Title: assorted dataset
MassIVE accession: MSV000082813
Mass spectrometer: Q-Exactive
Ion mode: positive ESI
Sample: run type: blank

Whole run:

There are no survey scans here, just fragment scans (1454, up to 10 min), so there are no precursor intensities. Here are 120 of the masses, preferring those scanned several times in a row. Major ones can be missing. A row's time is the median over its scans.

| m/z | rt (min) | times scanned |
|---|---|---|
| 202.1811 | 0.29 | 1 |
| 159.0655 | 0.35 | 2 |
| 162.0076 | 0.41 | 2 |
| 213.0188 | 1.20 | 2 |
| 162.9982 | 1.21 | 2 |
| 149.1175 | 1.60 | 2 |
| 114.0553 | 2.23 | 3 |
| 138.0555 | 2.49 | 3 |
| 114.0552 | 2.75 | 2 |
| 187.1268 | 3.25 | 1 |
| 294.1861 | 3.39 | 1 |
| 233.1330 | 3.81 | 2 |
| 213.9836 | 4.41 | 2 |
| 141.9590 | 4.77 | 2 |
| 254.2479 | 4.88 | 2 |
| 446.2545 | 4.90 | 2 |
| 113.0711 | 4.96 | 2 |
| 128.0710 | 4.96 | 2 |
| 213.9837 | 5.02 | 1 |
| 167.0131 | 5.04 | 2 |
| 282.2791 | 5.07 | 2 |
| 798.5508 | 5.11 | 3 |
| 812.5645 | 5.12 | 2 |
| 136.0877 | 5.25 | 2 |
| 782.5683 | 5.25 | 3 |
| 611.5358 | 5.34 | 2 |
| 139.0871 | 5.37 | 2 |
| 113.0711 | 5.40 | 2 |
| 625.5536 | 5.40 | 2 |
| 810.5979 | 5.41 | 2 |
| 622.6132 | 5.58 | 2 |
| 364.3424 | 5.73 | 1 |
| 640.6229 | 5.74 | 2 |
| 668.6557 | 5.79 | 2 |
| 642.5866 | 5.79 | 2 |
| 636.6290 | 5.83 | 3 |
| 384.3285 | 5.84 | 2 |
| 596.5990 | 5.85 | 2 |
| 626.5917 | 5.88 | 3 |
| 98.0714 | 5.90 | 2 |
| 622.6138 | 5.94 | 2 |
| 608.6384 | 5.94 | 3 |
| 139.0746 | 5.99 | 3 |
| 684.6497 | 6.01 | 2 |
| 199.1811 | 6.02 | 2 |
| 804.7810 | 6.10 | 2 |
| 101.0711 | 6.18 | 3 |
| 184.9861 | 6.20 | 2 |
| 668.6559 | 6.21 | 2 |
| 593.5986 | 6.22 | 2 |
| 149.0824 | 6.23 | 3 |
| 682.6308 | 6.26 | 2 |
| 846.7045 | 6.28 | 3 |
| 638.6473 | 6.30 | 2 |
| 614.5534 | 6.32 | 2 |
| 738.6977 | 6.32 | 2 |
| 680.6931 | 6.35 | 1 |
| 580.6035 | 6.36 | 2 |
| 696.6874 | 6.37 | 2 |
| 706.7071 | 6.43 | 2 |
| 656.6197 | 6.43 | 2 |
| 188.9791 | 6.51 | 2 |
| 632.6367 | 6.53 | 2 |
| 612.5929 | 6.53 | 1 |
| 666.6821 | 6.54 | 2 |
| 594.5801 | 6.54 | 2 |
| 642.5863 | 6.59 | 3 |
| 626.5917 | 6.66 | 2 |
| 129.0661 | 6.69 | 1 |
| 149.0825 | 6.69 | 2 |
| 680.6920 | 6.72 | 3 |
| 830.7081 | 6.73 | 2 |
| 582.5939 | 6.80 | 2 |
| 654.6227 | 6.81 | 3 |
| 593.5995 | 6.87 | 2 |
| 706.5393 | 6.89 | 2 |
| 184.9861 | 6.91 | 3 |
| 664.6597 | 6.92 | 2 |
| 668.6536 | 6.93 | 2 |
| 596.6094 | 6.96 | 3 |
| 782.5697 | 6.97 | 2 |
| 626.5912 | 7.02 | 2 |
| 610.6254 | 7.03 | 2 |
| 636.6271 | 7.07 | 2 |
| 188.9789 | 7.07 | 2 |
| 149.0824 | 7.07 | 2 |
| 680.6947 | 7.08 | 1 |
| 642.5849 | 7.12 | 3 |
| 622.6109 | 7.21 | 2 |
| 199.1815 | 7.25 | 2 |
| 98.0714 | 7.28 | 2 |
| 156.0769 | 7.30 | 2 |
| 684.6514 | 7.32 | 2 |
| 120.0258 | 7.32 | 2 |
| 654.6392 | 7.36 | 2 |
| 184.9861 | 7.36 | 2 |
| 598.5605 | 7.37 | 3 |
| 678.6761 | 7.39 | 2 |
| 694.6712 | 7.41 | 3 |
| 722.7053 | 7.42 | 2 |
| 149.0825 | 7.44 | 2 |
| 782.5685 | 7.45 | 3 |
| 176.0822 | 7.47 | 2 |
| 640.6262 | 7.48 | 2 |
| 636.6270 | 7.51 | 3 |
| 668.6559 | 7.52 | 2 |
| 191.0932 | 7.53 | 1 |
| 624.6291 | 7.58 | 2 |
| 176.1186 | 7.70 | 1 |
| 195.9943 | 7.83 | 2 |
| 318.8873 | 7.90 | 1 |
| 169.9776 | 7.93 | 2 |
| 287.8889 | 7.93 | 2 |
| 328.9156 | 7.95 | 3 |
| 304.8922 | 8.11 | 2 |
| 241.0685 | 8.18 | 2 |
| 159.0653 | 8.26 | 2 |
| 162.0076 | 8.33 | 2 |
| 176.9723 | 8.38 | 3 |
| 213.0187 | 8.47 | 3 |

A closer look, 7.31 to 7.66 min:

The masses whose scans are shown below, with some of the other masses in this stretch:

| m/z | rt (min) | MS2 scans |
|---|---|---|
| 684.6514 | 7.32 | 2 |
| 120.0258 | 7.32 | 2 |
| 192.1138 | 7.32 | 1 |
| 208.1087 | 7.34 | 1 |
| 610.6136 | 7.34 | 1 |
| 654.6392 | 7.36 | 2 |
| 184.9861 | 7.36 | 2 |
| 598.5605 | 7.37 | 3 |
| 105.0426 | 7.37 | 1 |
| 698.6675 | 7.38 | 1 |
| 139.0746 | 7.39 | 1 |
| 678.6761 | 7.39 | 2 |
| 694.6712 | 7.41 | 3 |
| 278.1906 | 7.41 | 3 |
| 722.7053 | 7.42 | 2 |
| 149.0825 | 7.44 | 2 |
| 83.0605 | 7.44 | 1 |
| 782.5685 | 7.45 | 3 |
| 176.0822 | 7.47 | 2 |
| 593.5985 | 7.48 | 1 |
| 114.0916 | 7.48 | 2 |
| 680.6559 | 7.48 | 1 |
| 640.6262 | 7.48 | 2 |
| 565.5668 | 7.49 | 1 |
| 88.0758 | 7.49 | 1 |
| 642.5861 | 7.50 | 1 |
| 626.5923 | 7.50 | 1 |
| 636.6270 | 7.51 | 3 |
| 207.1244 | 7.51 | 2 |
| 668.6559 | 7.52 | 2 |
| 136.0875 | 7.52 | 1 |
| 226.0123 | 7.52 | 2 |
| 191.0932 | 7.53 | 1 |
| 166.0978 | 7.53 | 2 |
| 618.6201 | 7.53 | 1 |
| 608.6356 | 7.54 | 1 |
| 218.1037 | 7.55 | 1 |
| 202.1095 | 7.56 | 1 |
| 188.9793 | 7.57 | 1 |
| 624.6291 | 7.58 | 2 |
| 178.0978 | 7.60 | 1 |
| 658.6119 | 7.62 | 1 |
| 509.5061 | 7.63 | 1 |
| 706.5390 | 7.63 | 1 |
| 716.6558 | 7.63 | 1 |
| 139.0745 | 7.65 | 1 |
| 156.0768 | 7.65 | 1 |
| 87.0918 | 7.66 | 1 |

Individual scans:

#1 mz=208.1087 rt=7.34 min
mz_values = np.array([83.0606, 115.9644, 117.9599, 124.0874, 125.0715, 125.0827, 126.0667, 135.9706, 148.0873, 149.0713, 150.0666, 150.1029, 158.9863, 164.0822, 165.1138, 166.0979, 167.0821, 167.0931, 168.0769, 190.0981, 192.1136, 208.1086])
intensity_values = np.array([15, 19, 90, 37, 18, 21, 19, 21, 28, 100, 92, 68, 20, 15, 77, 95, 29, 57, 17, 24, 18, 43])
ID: C10H14N3O2+; most likely C10H13N3O2 as [M+H]+. No structure assigned. This scan alone may not settle the call.
Peaks: 208.1086: C10H14N3O2+ (precursor); 190.0981: C10H12N3O+ loss of H2O; 168.0769: C7H10N3O2+ loss of C3H4; 167.0821: C8H11N2O2+ loss of C2H3N; 166.0979: C8H12N3O+ loss of C2H2O; 164.0822: C8H10N3O+ loss of C2H4O; 150.1029: C8H12N3+ loss of C2H2O2; 150.0666: C7H8N3O+ loss of C3H6O; 149.0713: C8H9N2O+ loss of C2H5NO; 148.0873: C8H10N3+ loss of C2H4O2; 126.0667: C5H8N3O+ loss of C5H6O; 125.0715: C6H9N2O+ loss of C4H5NO; 124.0874: C6H10N3+ loss of C4H4O2; 83.0606: C4H7N2+

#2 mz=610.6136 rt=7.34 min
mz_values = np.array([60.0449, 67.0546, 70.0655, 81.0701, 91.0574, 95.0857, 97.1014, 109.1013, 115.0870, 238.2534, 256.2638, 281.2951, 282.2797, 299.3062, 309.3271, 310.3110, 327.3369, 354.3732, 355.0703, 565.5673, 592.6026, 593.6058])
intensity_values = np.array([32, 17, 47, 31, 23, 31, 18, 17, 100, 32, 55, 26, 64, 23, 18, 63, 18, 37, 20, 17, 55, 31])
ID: The ion is C39H80NO3+. Class: Sphingolipids. This scan alone may not settle the call.
Peaks: 592.6026: C39H78NO2+ loss of H2O; 354.3732: C23H48NO+; 310.3110: C20H40NO+; 282.2797: C18H36NO+; 256.2638: C16H34NO+; 238.2534: C16H32N+; 109.1013: C8H13+; 97.1014: C7H13+; 95.0857: C7H11+; 81.0701: C6H9+; 70.0655: C4H8N+; 67.0546: C5H7+; 60.0449: C2H6NO+

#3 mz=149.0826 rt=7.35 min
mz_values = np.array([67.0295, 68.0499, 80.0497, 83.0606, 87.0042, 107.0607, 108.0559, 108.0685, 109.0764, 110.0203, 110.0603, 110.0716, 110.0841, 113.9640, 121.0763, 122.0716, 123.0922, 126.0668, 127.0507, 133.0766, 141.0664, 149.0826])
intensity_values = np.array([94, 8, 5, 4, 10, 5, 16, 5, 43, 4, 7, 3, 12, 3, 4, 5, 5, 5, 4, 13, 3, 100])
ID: The ion is C7H9N4+.
Peaks: 149.0826: C7H9N4+ (precursor); 122.0716: C6H8N3+ loss of HCN; 109.0764: C6H9N2+ loss of CN2; 108.0559: C5H6N3+ loss of C2H3N; 107.0607: C6H7N2+ loss of CH2N2; 83.0606: C4H7N2+ loss of C3H2N2; 80.0497: C5H6N+ loss of C2H3N3; 68.0499: C4H6N+ loss of C3H3N3; 67.0295: C3H3N2+ loss of C4H6N2
Possible structures for C7H8N4 [M+H]+ (probability): (2,6-dimethylpyrimidin-4-yl)cyanamide, Cc1cc(NC#N)nc(C)n1 0.07; 5,7-dimethyl-[1,2,4]triazolo[1,5-a]pyrimidine, Cc1cc(C)n2ncnc2n1 0.03; none of these 0.90

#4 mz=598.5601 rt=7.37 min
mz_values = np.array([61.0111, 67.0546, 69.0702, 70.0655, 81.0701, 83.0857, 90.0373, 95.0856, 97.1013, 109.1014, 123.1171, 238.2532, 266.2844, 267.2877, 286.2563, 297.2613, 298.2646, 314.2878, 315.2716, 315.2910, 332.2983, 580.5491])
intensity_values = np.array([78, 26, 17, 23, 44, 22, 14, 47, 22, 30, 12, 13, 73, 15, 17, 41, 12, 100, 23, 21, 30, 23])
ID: Ion formula probably C37H76NO2S+.
Peaks: 580.5491: C37H74NOS+ loss of H2O; 332.2983: C19H42NOS+; 315.2716: C19H39OS+; 314.2878: C19H40NS+; 297.2613: C19H37S+; 286.2563: C17H36NS+; 266.2844: C18H36N+; 238.2532: C16H32N+; 123.1171: C9H15+; 109.1014: C8H13+; 97.1013: C7H13+; 95.0856: C7H11+; 90.0373: C3H8NS+; 83.0857: C6H11+; 81.0701: C6H9+; 70.0655: C4H8N+; 69.0702: C5H9+; 67.0546: C5H7+; 61.0111: C2H5S+

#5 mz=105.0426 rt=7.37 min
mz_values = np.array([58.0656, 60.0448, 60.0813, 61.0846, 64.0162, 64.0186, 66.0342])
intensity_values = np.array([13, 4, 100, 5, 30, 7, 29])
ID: The ion is C4H6N2Na+. This ion alone may not settle the call.

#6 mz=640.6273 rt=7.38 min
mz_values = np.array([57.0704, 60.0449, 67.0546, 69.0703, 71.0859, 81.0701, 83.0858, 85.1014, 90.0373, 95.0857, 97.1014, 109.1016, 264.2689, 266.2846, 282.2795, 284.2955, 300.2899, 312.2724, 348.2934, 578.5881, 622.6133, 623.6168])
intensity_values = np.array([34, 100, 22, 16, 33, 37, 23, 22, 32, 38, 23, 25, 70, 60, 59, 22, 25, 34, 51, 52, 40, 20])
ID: C40H82NO4+; most likely C40H81NO4 as [M+H]+. No structure assigned. Class: Sphingolipids.
Peaks: 622.6133: C40H80NO3+ loss of H2O; 578.5881: C38H76NO2+ loss of C2H6O2; 300.2899: C18H38NO2+; 284.2955: C18H38NO+; 282.2795: C18H36NO+; 266.2846: C18H36N+; 264.2689: C18H34N+; 109.1016: C8H13+; 97.1014: C7H13+; 95.0857: C7H11+; 85.1014: C6H13+; 83.0858: C6H11+; 81.0701: C6H9+; 71.0859: C5H11+; 69.0703: C5H9+; 67.0546: C5H7+; 60.0449: C2H6NO+; 57.0704: C4H9+

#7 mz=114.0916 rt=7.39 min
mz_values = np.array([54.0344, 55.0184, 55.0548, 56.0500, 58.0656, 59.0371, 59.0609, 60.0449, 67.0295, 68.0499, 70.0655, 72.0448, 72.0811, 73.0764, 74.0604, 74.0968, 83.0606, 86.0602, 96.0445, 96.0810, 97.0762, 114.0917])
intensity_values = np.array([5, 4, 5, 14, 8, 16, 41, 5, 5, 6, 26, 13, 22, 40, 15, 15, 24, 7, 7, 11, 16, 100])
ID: C6H12NO+; most likely C6H11NO as [M+H]+. No structure assigned.
Peaks: 114.0917: C6H12NO+ (precursor); 96.0810: C6H10N+ loss of H2O; 86.0602: C4H8NO+ loss of C2H4; 74.0604: C3H8NO+ loss of C3H4; 72.0811: C4H10N+ loss of C2H2O; 72.0448: C3H6NO+ loss of C3H6; 70.0655: C4H8N+ loss of C2H4O; 68.0499: C4H6N+ loss of C2H6O; 60.0449: C2H6NO+ loss of C4H6; 58.0656: C3H8N+ loss of C3H4O; 56.0500: C3H6N+ loss of C3H6O; 55.0548: C4H7+ loss of C2H5NO; 55.0184: C3H3O+ loss of C3H9N; 54.0344: C3H4N+ loss of C3H8O
Possible structures for C6H11NO [M+H]+ (probability): Caprolactam, OC1=NCCCCC1 0.48; 3-iminohexan-2-one, CCCC(=N)C(C)=O 0.06; none of these 0.46

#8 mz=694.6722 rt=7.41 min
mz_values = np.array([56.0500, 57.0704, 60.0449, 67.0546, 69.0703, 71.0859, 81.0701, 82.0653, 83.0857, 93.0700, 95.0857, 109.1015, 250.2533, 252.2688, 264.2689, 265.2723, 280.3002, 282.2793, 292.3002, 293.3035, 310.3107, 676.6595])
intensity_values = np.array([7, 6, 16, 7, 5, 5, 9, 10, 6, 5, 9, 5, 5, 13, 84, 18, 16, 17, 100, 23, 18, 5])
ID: C44H88NO4+; most likely C44H87NO4 as [M+H]+. No structure assigned. Class: Sphingolipids.
Peaks: 676.6595: C44H86NO3+ loss of H2O; 310.3107: C20H40NO+; 292.3002: C20H38N+; 282.2793: C18H36NO+; 280.3002: C19H38N+; 264.2689: C18H34N+; 252.2688: C17H34N+; 250.2533: C17H32N+; 109.1015: C8H13+; 95.0857: C7H11+; 93.0700: C7H9+; 83.0857: C6H11+; 82.0653: C5H8N+; 81.0701: C6H9+; 71.0859: C5H11+; 69.0703: C5H9+; 67.0546: C5H7+; 60.0449: C2H6NO+; 57.0704: C4H9+; 56.0500: C3H6N+

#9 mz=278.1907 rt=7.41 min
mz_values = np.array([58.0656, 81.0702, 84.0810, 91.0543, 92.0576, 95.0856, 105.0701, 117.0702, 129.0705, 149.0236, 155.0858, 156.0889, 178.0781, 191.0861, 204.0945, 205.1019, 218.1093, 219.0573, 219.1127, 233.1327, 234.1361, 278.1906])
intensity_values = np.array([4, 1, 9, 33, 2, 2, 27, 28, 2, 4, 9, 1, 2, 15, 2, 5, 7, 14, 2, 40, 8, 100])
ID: The ion is C20H24N+. Class: Dibenzocycloheptenes.
Peaks: 278.1906: C20H24N+ (precursor); 233.1327: C18H17+ loss of C2H7N; 218.1093: C17H14+•; 205.1019: C16H13+ loss of C4H11N; 191.0861: C15H11+ loss of C5H13N; 155.0858: C12H11+; 129.0705: C10H9+; 117.0702: C9H9+; 105.0701: C8H9+; 95.0856: C7H11+; 91.0543: C7H7+; 84.0810: C5H10N+; 58.0656: C3H8N+

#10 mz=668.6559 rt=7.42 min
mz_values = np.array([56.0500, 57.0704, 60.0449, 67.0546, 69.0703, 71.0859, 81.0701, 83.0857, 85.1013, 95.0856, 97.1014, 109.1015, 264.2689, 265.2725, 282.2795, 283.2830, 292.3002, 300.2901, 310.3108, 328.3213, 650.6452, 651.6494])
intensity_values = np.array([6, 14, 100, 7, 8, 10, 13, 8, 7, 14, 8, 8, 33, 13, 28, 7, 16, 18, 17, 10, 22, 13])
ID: Probably Cer 42:0;O3, C42H85NO4, as [M+H]+.
Peaks: 650.6452: C42H84NO3+ loss of H2O; 328.3213: C20H42NO2+; 310.3108: C20H40NO+; 300.2901: C18H38NO2+; 292.3002: C20H38N+; 282.2795: C18H36NO+; 264.2689: C18H34N+; 109.1015: C8H13+; 97.1014: C7H13+; 95.0856: C7H11+; 85.1013: C6H13+; 83.0857: C6H11+; 81.0701: C6H9+; 71.0859: C5H11+; 69.0703: C5H9+; 67.0546: C5H7+; 60.0449: C2H6NO+; 57.0704: C4H9+; 56.0500: C3H6N+

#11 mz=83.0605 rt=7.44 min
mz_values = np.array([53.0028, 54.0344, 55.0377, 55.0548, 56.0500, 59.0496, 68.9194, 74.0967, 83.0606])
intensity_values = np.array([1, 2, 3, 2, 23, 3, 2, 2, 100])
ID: C4H7N2+; most likely C4H6N2 as [M+H]+. No structure assigned.
Peaks: 83.0606: C4H7N2+ (precursor); 56.0500: C3H6N+ loss of HCN; 54.0344: C3H4N+ loss of CH3N
Possible structures for C4H6N2 [M+H]+ (probability): 1-Methylimidazole, Cn1ccnc1 0.36; 4-methylimidazole, Cc1cnc[nH]1 0.07; none of these 0.57

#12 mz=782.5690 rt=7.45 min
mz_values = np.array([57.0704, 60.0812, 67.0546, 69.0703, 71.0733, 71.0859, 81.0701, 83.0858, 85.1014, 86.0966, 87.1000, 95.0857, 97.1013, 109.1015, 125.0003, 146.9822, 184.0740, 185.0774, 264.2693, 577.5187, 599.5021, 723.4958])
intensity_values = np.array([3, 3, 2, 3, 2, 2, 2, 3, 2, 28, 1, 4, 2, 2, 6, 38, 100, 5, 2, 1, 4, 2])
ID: The ion is C42H82NNaO8P+. Class: Glycerophospholipids.
Peaks: 146.9822: C2H5NaO4P+; 86.0966: C5H12N+

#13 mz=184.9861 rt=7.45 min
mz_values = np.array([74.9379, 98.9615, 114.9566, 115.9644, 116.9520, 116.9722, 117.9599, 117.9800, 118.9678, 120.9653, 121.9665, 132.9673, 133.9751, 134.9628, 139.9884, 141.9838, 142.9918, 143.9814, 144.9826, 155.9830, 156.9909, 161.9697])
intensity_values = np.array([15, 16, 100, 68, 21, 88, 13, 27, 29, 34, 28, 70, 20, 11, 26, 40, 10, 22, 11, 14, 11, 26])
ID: Reads as inorganic or metal-containing ion.

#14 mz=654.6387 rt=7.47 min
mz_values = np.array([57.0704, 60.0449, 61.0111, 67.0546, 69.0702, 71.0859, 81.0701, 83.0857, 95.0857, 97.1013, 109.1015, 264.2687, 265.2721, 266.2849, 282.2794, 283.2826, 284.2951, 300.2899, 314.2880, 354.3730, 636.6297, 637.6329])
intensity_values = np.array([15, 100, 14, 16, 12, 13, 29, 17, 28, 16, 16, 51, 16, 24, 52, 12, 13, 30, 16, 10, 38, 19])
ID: Tentatively the lipid Cer 41:0;O3 (C41H83NO4, [M+H]+).
Peaks: 636.6297: C41H82NO3+ loss of H2O; 354.3730: C23H48NO+; 300.2899: C18H38NO2+; 284.2951: C18H38NO+; 282.2794: C18H36NO+; 266.2849: C18H36N+; 264.2687: C18H34N+; 109.1015: C8H13+; 97.1013: C7H13+; 95.0857: C7H11+; 83.0857: C6H11+; 81.0701: C6H9+; 71.0859: C5H11+; 69.0702: C5H9+; 67.0546: C5H7+; 60.0449: C2H6NO+; 57.0704: C4H9+

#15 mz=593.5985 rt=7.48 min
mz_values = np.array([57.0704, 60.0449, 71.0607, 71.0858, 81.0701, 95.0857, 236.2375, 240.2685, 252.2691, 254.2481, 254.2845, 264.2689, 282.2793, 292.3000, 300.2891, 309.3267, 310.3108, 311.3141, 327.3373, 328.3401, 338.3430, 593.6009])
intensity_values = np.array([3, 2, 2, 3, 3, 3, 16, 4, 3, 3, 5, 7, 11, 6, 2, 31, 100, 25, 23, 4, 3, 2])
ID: Likely CCCCCCCCCCCCCCCCCC(=O)NCCNC(=O)CCCCCCCCCCCCCCCCC or a close isomer (C38H76N2O2, [M+H]+). Class: Fatty Acyls.
Peaks: 593.6009: C38H77N2O2+ (precursor); 327.3373: C20H43N2O+; 310.3108: C20H40NO+; 309.3267: C20H41N2+; 292.3000: C20H38N+; 282.2793: C18H36NO+; 264.2689: C18H34N+; 254.2845: C17H36N+; 240.2685: C16H34N+; 236.2375: C16H30N+

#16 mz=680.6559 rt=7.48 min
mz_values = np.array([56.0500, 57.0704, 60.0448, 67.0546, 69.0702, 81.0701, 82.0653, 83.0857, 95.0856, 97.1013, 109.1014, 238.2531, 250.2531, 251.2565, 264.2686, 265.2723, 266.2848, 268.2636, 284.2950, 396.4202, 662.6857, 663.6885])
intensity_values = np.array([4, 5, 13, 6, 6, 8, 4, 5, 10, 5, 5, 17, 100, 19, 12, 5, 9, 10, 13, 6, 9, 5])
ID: C43H86NO4+; most likely C43H85NO4 as [M+H]+. No structure assigned.
Peaks: 396.4202: C26H54NO+; 284.2950: C18H38NO+; 268.2636: C17H34NO+; 266.2848: C18H36N+; 264.2686: C18H34N+; 250.2531: C17H32N+; 238.2531: C16H32N+; 109.1014: C8H13+; 97.1013: C7H13+; 95.0856: C7H11+; 83.0857: C6H11+; 82.0653: C5H8N+; 81.0701: C6H9+; 69.0702: C5H9+; 67.0546: C5H7+; 60.0448: C2H6NO+; 57.0704: C4H9+; 56.0500: C3H6N+

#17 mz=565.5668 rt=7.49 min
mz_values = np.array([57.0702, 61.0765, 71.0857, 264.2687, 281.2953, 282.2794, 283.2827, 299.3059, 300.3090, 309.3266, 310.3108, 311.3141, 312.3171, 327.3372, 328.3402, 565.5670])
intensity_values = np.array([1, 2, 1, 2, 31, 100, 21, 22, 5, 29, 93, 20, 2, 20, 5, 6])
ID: Likely N-[2-(hexadecanoylamino)ethyl]octadecanamide, CCCCCCCCCCCCCCCCCC(=O)NCCNC(=O)CCCCCCCCCCCCCCC or a close isomer (C36H72N2O2, [M+H]+). Class: Fatty Acyls.
Peaks: 565.5670: C36H73N2O2+ (precursor); 327.3372: C20H43N2O+; 310.3108: C20H40NO+; 309.3266: C20H41N2+; 299.3059: C18H39N2O+; 282.2794: C18H36NO+; 281.2953: C18H37N2+

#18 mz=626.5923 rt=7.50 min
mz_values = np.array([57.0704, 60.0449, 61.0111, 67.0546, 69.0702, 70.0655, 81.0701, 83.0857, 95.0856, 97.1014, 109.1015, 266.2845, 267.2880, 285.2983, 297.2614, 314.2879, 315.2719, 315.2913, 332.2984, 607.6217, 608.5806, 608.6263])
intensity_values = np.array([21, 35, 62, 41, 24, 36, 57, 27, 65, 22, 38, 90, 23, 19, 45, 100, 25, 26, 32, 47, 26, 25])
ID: Ion formula probably C39H80NO2S+.
Peaks: 608.5806: C39H78NOS+ loss of H2O; 332.2984: C19H42NOS+; 315.2719: C19H39OS+; 314.2879: C19H40NS+; 297.2614: C19H37S+; 266.2845: C18H36N+; 109.1015: C8H13+; 97.1014: C7H13+; 95.0856: C7H11+; 83.0857: C6H11+; 81.0701: C6H9+; 70.0655: C4H8N+; 69.0702: C5H9+; 67.0546: C5H7+; 61.0111: C2H5S+; 60.0449: C2H6NO+; 57.0704: C4H9+
Possible structures for C39H79NO2S [M+H]+ (probability): CCCCCCCCCCCCCCCCCCCC(=O)NC(CSC)C(O)CCCCCCCCCCCCCCC (in silico) 0.12; none of these 0.88

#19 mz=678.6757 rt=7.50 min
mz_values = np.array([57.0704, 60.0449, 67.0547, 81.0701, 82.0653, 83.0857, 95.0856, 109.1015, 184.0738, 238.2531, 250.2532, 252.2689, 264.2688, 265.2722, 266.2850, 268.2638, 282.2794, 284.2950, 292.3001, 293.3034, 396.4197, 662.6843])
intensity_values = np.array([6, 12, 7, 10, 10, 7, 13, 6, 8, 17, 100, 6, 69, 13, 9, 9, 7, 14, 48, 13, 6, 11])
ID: Lipid: Cer 44:1;O2 (C44H87NO3, [M+H]+).
Peaks: 396.4197: C26H54NO+; 292.3001: C20H38N+; 284.2950: C18H38NO+; 282.2794: C18H36NO+; 268.2638: C17H34NO+; 266.2850: C18H36N+; 264.2688: C18H34N+; 252.2689: C17H34N+; 250.2532: C17H32N+; 238.2531: C16H32N+; 109.1015: C8H13+; 95.0856: C7H11+; 83.0857: C6H11+; 82.0653: C5H8N+; 81.0701: C6H9+; 67.0547: C5H7+; 60.0449: C2H6NO+; 57.0704: C4H9+

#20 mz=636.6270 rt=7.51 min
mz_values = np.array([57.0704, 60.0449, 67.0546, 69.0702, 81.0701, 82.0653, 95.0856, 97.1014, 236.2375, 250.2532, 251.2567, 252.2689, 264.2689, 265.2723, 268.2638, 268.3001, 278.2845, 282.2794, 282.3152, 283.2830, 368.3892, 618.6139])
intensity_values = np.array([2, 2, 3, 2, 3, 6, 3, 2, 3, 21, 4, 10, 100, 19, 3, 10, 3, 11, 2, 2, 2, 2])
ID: Fragments are those of a ceramide. Mass fits Cer 18:1;O2/23:0, C41H81NO3, as [M+H]+. Double-bond positions are not determined.
Peaks: 282.2794: C18H36NO+; 268.3001: C18H38N+; 264.2689: C18H34N+; 252.2689: C17H34N+; 250.2532: C17H32N+; 82.0653: C5H8N+

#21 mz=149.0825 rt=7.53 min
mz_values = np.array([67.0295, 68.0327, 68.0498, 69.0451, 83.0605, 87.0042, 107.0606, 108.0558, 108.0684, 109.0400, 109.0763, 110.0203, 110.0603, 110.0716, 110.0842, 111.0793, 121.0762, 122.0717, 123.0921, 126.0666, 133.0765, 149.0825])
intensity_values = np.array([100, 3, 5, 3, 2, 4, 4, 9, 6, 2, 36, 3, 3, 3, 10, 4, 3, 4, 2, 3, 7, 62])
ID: The ion is C7H9N4+.
Peaks: 149.0825: C7H9N4+ (precursor); 109.0763: C6H9N2+ loss of CN2; 108.0558: C5H6N3+ loss of C2H3N; 107.0606: C6H7N2+ loss of CH2N2; 68.0498: C4H6N+ loss of C3H3N3; 67.0295: C3H3N2+ loss of C4H6N2

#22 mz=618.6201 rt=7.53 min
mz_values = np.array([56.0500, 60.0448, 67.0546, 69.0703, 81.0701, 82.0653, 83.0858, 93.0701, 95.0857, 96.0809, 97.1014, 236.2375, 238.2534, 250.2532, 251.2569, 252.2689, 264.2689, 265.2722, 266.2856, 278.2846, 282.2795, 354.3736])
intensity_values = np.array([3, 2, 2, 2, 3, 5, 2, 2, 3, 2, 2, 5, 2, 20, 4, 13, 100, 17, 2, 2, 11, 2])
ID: Cer 18:1;O2/23:0, C41H81NO3, [M+H-H2O]+; ceramide by its class-specific fragments.
Peaks: 282.2795: C18H36NO+; 264.2689: C18H34N+; 252.2689: C17H34N+; 250.2532: C17H32N+; 236.2375: C16H30N+; 82.0653: C5H8N+

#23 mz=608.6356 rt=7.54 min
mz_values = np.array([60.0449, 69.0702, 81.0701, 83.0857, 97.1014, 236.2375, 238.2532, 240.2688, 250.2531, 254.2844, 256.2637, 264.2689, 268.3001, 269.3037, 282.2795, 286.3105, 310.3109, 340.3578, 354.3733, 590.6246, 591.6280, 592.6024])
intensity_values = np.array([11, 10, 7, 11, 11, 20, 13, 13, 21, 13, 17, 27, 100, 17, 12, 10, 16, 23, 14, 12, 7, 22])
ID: Ion formula probably C40H82NO2+. This scan alone may not settle the call.
Peaks: 592.6024: C39H78NO2+ loss of CH4; 590.6246: C40H80NO+ loss of H2O; 354.3733: C23H48NO+; 340.3578: C22H46NO+; 310.3109: C20H40NO+; 286.3105: C18H40NO+; 282.2795: C18H36NO+; 268.3001: C18H38N+; 264.2689: C18H34N+; 256.2637: C16H34NO+; 254.2844: C17H36N+; 250.2531: C17H32N+; 240.2688: C16H34N+; 238.2532: C16H32N+; 236.2375: C16H30N+; 97.1014: C7H13+; 83.0857: C6H11+; 81.0701: C6H9+; 69.0702: C5H9+; 60.0449: C2H6NO+

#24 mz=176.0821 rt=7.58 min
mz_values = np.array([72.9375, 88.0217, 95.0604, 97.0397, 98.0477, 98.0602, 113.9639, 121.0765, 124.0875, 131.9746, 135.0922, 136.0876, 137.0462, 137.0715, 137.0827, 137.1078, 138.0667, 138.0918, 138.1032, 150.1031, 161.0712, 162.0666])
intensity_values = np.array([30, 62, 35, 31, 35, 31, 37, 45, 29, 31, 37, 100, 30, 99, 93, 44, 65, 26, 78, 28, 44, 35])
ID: The ion is C9H10N3O+. This scan alone may not settle the call.

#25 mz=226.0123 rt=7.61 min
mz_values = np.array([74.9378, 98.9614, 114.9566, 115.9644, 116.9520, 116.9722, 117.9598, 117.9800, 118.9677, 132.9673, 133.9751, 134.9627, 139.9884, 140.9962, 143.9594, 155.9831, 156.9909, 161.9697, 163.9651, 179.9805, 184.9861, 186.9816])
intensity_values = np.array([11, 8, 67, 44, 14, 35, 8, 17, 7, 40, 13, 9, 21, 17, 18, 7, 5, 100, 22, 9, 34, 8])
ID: Reads as inorganic or metal-containing ion.

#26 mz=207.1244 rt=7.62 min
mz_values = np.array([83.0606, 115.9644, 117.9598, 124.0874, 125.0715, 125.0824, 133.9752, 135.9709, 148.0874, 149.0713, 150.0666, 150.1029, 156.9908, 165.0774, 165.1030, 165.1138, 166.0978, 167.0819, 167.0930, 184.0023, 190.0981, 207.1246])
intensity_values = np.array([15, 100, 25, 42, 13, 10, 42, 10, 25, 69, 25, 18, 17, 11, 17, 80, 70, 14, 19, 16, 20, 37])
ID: The ion is C10H15N4O+. This scan alone may not settle the call.
Peaks: 207.1246: C10H15N4O+ (precursor); 190.0981: C10H12N3O+ loss of NH3; 167.0930: C7H11N4O+ loss of C3H4; 166.0978: C8H12N3O+ loss of C2H3N; 165.1138: C8H13N4+ loss of C2H2O; 165.1030: C9H13N2O+ loss of CH2N2; 165.0774: C7H9N4O+ loss of C3H6; 150.1029: C8H12N3+ loss of C2H3NO; 150.0666: C7H8N3O+ loss of C3H7N; 149.0713: C8H9N2O+ loss of C2H6N2; 148.0874: C8H10N3+ loss of C2H5NO; 125.0824: C5H9N4+ loss of C5H6O; 125.0715: C6H9N2O+ loss of C4H6N2; 124.0874: C6H10N3+ loss of C4H5NO; 83.0606: C4H7N2+

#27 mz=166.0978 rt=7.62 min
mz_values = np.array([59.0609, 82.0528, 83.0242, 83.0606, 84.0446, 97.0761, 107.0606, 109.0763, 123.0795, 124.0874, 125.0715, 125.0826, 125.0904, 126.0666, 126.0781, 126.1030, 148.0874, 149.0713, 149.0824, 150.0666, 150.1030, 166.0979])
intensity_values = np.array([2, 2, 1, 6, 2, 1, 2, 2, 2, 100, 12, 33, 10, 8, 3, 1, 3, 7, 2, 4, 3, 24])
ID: C8H12N3O+; most likely C8H11N3O as [M+H]+. No structure assigned.
Peaks: 166.0979: C8H12N3O+ (precursor); 149.0713: C8H9N2O+ loss of NH3; 126.0666: C5H8N3O+ loss of C3H4; 125.0715: C6H9N2O+ loss of C2H3N; 124.0874: C6H10N3+ loss of C2H2O; 83.0606: C4H7N2+ loss of C4H5NO
Possible structures for C8H11N3O [M+H]+ (probability): N-(2,5-dimethylpyrimidin-4-yl)acetamide, CC(=O)Nc1nc(C)ncc1C (in silico) 0.09; CC(=O)Nc1cnc(C)nc1C (in silico) 0.04; CC(=O)Nc1nc(C)cnc1C (in silico) 0.04; none of these 0.83

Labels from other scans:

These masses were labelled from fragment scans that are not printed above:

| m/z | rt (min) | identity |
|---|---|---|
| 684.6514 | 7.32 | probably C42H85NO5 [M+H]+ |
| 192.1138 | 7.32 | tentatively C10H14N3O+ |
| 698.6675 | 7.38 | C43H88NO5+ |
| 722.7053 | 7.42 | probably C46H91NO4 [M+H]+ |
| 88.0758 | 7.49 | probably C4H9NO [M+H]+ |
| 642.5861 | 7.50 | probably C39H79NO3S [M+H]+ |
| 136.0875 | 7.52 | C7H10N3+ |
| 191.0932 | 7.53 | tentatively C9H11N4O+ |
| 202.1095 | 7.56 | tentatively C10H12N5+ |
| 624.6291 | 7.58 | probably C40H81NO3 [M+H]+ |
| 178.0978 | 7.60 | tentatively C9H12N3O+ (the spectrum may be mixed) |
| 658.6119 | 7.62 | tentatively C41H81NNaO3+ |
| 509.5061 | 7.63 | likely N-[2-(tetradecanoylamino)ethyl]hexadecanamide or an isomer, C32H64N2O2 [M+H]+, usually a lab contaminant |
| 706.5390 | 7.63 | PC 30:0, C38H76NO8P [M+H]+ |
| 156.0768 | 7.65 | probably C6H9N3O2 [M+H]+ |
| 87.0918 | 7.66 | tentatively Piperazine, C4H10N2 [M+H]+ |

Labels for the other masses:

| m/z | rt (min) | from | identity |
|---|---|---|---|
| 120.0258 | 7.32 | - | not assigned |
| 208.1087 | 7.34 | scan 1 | probably C10H13N3O2 [M+H]+ |
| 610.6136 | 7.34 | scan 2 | probably C39H80NO3+ |
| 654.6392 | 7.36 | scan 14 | tentatively Cer 41:0;O3, C41H83NO4 [M+H]+ |
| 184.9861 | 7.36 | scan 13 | probably an inorganic or metal-containing ion |
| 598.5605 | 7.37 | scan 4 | tentatively C37H76NO2S+ |
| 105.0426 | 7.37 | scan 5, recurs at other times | probably C4H6N2Na+ (perhaps background, or a peak's tail) |
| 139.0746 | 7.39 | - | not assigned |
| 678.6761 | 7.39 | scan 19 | Cer 44:1;O2, C44H87NO3 [M+H]+ |
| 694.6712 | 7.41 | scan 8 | probably C44H87NO4 [M+H]+ |
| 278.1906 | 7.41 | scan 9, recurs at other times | C20H24N+ (perhaps background, or a peak's tail) |
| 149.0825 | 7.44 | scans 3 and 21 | C7H9N4+ |
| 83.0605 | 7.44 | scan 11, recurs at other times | probably C4H6N2 [M+H]+ (perhaps background, or a peak's tail) |
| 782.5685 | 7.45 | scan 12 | C42H82NNaO8P+ |
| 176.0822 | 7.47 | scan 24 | probably C9H10N3O+ |
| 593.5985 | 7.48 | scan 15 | likely CCCCCCCCCCCCCCCCCC(=O)NCCNC(=O)CCCCCCCCCCCCCCCCC or an isomer, C38H76N2O2 [M+H]+, usually a lab contaminant |
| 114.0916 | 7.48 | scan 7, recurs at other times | probably C6H11NO [M+H]+ (perhaps background, or a peak's tail) |
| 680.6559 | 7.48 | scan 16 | probably C43H85NO4 [M+H]+ |
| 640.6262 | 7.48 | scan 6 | probably C40H81NO4 [M+H]+ |
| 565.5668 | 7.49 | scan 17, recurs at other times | likely N-[2-(hexadecanoylamino)ethyl]octadecanamide or an isomer, C36H72N2O2 [M+H]+, usually a lab contaminant (perhaps background, or a peak's tail) |
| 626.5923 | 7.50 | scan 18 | tentatively C39H80NO2S+ |
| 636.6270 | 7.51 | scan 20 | Cer 18:1;O2/23:0, C41H81NO3 [M+H]+ |
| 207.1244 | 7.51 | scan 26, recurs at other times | probably C10H15N4O+ (perhaps background, or a peak's tail) |
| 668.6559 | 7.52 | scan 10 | likely Cer 42:0;O3, C42H85NO4 [M+H]+ |
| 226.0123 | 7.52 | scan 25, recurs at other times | probably an inorganic or metal-containing ion (perhaps background, or a peak's tail) |
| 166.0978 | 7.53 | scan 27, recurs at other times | probably C8H11N3O [M+H]+ (perhaps background, or a peak's tail) |
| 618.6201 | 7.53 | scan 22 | Cer 18:1;O2/23:0, C41H81NO3 [M+H-H2O]+ |
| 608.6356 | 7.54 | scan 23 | tentatively C40H82NO2+ |
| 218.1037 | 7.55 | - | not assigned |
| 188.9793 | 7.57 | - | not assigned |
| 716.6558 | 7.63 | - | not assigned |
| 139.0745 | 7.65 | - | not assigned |